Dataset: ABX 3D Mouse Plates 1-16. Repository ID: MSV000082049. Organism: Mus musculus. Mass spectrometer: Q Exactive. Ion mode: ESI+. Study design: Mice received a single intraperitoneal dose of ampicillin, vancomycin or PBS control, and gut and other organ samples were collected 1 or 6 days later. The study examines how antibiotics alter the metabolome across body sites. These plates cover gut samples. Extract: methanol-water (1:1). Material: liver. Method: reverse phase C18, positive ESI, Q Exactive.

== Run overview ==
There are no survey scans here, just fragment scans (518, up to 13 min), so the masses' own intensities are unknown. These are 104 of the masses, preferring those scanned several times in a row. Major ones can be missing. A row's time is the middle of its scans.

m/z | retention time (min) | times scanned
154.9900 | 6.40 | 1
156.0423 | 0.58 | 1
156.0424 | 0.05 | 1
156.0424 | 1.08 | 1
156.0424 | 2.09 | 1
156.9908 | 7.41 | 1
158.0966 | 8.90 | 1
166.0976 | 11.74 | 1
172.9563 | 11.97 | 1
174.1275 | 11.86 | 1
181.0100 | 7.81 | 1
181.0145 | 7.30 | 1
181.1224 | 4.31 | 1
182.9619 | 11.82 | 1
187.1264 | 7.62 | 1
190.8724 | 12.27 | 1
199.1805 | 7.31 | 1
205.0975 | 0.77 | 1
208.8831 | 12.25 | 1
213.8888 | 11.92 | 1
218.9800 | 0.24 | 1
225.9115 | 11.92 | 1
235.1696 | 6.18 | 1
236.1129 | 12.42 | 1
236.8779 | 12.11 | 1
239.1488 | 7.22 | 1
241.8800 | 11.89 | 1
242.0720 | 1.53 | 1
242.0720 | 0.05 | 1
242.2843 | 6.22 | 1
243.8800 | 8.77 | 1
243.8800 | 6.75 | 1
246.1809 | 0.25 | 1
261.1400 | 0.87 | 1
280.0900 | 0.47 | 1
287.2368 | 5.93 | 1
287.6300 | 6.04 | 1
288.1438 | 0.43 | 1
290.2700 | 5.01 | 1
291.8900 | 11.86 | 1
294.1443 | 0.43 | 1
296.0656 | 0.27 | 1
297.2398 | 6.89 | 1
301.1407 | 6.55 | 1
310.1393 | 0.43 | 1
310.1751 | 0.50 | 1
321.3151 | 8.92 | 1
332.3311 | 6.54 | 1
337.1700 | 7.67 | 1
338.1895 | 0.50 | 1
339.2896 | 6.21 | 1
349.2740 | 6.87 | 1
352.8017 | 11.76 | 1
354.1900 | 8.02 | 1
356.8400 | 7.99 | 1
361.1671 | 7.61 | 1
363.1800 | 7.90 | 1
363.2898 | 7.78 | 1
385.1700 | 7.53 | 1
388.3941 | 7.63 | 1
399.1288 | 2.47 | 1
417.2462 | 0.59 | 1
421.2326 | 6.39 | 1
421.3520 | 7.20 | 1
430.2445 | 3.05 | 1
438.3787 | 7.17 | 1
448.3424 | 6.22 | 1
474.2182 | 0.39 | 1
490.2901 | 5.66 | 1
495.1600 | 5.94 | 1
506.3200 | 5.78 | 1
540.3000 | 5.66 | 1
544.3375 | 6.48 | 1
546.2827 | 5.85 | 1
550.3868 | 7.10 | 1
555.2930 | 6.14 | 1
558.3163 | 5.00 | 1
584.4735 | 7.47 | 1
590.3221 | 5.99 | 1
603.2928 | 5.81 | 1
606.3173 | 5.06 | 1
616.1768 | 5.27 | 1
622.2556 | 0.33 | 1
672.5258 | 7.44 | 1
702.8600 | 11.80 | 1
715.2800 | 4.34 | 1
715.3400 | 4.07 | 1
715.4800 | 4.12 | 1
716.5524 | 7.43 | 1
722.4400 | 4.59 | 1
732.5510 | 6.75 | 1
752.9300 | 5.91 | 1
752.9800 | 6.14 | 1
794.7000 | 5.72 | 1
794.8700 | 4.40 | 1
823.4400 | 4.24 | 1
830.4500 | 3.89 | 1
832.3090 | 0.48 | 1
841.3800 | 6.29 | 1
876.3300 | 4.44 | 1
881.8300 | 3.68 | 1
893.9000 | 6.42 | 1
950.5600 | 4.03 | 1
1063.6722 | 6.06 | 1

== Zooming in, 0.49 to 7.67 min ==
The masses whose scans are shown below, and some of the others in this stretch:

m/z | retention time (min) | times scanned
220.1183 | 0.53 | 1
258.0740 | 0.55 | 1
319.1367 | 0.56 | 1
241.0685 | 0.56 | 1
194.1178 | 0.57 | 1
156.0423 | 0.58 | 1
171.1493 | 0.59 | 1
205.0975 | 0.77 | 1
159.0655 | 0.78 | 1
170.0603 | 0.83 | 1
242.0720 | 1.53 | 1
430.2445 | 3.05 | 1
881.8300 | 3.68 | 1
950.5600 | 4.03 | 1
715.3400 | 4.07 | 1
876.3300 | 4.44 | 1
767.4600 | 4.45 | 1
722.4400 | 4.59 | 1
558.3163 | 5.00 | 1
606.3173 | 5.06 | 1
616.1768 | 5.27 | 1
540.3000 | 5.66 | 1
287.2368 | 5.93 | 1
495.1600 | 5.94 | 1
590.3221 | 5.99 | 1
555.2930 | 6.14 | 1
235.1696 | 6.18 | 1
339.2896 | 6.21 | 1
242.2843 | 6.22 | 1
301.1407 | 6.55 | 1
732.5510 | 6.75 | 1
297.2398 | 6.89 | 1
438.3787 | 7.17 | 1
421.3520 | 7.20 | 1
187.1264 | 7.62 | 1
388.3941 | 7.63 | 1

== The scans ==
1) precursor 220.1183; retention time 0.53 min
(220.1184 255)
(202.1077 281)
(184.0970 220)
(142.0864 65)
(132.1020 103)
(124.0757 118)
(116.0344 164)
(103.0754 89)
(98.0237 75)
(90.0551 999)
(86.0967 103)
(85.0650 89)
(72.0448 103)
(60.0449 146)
Neutral losses: H2O (water) to 202.1077, H4O2 (two waters) to 184.0970. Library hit: pantothenic acid; C9H17NO5; [M+H]+; CC(C)(CO)C(O)C(=O)NCCC(=O)O. Belongs to Organooxygen compounds.

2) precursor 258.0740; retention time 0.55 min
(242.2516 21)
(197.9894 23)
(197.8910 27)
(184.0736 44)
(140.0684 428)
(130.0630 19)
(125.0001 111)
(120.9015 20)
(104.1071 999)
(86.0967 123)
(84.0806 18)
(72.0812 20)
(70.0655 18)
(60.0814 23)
Elutes with scan 1, and together they fit one molecule, C9H17NO5, as [M+H]+ there and [M+K]+ here. [M+K]+ of C9H17NO5, probably pantothenic acid, CC(C)(CO)C(O)C(=O)NCCC(=O)O. This ion alone may not settle the call. (p = 0.72)

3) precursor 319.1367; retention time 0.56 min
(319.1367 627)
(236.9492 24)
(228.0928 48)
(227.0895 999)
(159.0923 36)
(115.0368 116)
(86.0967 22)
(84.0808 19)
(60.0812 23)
Peaks explained: 227.0895 C9H16NaO5+, 115.0368 C3H8NaO3+. Likely formula C12H24O8 ([M+Na]+, ion C12H24NaO8+). (p = 0.73)

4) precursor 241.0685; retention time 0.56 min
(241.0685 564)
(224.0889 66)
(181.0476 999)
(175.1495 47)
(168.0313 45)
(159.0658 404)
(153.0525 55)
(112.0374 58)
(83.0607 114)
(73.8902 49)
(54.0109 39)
Fragments: 181.0476 C7H10NaO4+, 159.0658 C7H11O4+, 153.0525 C6H10NaO3+. [M+Na]+ of C9H14O6, probably triacetin, CC(=O)OCC(COC(C)=O)OC(C)=O. (p = 0.85).
Ranked candidates for C9H14O6 [M+Na]+: triacetin, CC(=O)OCC(COC(C)=O)OC(C)=O: 0.85; not listed: 0.15

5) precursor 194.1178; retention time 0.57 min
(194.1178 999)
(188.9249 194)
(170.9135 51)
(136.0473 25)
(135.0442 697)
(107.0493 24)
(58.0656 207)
Fragments: 135.0442 C8H7O2+, 58.0656 C3H8N+. [M]+ of C11H16NO2; a weak lead is (4-carboxyphenyl)methyl-trimethylazanium, C[N+](C)(C)Cc1ccc(C(=O)O)cc1 or something close to it. (p = 0.52). Likely class: Benzene and substituted derivatives.
Ranked candidates for C11H16NO2 [M]+: (4-carboxyphenyl)methyl-trimethylazanium, C[N+](C)(C)Cc1ccc(C(=O)O)cc1: 0.43; (3-carboxyphenyl)methyl-trimethylazanium, C[N+](C)(C)Cc1cccc(C(=O)O)c1: 0.03; not listed: 0.54

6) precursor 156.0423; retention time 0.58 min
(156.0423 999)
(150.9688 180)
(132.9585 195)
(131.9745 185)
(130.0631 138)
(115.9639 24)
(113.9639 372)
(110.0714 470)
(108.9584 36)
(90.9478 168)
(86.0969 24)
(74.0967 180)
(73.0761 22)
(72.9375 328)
Likely inorganic or metal-containing ion. A better scan would help confirm this. (p = 0.78)

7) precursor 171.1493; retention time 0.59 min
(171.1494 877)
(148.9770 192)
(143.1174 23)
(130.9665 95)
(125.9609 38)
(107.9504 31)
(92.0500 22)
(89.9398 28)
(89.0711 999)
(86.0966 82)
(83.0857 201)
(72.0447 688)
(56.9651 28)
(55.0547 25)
Tentatively 3-Cyclohexyl-1,1-dimethylurea, CN(C)C(=O)NC1CCCCC1 (C9H18N2O, [M+H]+). (p = 0.57).
Ranked candidates for C9H18N2O [M+H]+: 3-Cyclohexyl-1,1-dimethylurea, CN(C)C(=O)NC1CCCCC1: 0.57; not listed: 0.43

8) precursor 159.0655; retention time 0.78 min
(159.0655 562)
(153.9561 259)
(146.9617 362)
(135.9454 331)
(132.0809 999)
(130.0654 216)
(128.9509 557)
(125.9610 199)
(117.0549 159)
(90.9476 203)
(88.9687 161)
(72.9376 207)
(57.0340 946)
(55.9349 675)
Assigned ions: 117.0549 C5H9O3+, 57.0340 C3H5O+. Best ion formula, uncertain: C7H11O4+. Much of the strong signal is not assigned to this ion.

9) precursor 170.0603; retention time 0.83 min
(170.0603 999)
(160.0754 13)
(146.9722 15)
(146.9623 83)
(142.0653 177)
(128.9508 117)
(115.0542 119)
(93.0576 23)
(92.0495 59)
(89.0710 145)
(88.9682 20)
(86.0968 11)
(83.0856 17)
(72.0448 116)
Assigned ions: 142.0653 C10H8N+, 115.0542 C9H7+. Tentatively Indoleacrylic acid, O=C(O)C=Cc1c[nH]c2ccccc12 (C11H9NO2, [M+H-H2O]+).

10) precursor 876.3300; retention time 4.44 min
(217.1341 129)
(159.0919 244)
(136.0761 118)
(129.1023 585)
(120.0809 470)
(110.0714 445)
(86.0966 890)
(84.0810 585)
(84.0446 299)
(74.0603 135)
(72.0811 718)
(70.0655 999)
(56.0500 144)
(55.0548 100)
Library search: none. No formula scored well. Low-mass fragments fit 129.1023 C6H13N2O+, 86.0966 C5H12N+, 84.0810 C5H10N+, 72.0811 C4H10N+, 70.0655 C4H8N+. Possible markers: 86.0966 (leucine or isoleucine immonium), 84.0810 (lysine or pipecolate immonium), 70.0655 (proline immonium).

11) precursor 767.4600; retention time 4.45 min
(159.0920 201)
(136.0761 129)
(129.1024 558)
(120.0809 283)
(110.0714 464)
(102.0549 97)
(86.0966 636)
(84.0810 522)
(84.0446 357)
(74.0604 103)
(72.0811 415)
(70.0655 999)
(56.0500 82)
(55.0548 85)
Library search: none. No formula scored well. Low-mass fragments fit 129.1024 C6H13N2O+, 110.0714 C5H8N3+, 86.0966 C5H12N+, 84.0810 C5H10N+, 70.0655 C4H8N+. Possible markers: 110.0714 (histidine immonium), 86.0966 (leucine or isoleucine immonium), 84.0810 (lysine or pipecolate immonium).

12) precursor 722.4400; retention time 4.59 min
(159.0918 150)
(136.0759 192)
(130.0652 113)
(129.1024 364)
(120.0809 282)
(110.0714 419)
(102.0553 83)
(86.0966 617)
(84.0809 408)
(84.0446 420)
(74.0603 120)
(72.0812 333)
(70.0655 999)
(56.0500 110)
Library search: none. No formula scored well. Low-mass fragments fit 110.0714 C5H8N3+, 86.0966 C5H12N+, 84.0809 C5H10N+, 84.0446 C4H6NO+, 70.0655 C4H8N+. Possible markers: 110.0714 (histidine immonium), 86.0966 (leucine or isoleucine immonium), 84.0809 (lysine or pipecolate immonium).

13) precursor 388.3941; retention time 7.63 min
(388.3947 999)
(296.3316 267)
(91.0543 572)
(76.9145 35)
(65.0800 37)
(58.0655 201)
Peaks explained: 296.3316 C20H42N+, 91.0543 C7H7+, 58.0655 C3H8N+. [M]+ of C27H50N: N-Benzyldimethylstearyl ammonium, CCCCCCCCCCCCCCCCCC[N+](C)(C)Cc1ccccc1, or an isomer much like it. (p = 0.97) Likely class: Benzene and substituted derivatives.

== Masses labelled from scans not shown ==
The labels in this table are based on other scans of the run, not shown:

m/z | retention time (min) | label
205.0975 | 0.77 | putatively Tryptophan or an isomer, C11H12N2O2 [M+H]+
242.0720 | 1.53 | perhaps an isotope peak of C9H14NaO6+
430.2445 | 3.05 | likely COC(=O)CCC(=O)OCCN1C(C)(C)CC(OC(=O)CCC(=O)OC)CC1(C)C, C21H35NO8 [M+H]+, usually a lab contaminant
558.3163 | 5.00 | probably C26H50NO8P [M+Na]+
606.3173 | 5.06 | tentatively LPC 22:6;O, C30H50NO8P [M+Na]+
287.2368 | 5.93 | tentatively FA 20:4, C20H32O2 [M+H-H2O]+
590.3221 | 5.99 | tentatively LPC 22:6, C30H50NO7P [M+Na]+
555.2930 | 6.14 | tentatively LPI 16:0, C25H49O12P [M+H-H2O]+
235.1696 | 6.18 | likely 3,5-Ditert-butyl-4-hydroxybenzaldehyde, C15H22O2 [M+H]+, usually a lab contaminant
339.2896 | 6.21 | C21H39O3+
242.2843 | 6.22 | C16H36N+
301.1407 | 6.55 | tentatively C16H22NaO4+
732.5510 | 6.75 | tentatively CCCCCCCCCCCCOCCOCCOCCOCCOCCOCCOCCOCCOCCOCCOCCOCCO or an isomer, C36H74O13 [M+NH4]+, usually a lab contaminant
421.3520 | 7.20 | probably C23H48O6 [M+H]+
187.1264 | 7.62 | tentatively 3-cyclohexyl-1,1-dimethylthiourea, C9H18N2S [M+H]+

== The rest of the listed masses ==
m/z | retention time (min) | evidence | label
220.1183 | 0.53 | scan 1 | putatively pantothenic acid, C9H17NO5 [M+H]+
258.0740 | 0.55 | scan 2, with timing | probably [M+K]+ of the molecule that gives 220.1183 (putatively pantothenic acid)
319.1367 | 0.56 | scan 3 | probably C12H24O8 [M+Na]+
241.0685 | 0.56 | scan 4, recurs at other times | likely triacetin, C9H14O6 [M+Na]+ (perhaps background, or a peak's tail)
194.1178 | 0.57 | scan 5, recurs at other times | tentatively (4-carboxyphenyl)methyl-trimethylazanium or an isomer, C11H16NO2 [M]+, usually a lab contaminant (perhaps background, or a peak's tail)
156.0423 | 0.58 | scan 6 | probably an inorganic or metal-containing ion
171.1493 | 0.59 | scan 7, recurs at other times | tentatively 3-Cyclohexyl-1,1-dimethylurea, C9H18N2O [M+H]+ (perhaps background, or a peak's tail)
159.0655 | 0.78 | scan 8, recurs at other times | tentatively C7H11O4+ (the spectrum may be mixed) (perhaps background, or a peak's tail)
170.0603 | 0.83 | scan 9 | tentatively Indoleacrylic acid, C11H9NO2 [M+H-H2O]+
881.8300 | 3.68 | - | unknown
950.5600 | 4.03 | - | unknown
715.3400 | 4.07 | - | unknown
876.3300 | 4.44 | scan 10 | unknown
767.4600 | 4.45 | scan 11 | unknown
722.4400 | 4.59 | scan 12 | unknown
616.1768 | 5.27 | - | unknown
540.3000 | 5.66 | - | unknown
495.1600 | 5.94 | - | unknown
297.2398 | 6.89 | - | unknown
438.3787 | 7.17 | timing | probably [M+NH4]+ of the molecule that gives 421.3520 (C23H48O6)
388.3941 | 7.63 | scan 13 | N-Benzyldimethylstearyl ammonium or an isomer, C27H50N [M]+, usually a lab contaminant

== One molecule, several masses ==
- At 0.53 min, 2 masses probably come from one molecule, putatively pantothenic acid (C9H17NO5): 220.1183 [M+H]+ and 258.0740 [M+K]+.
- At 7.20 min, 2 masses probably come from one molecule, C23H48O6: 421.3520 [M+H]+ and 438.3787 [M+NH4]+.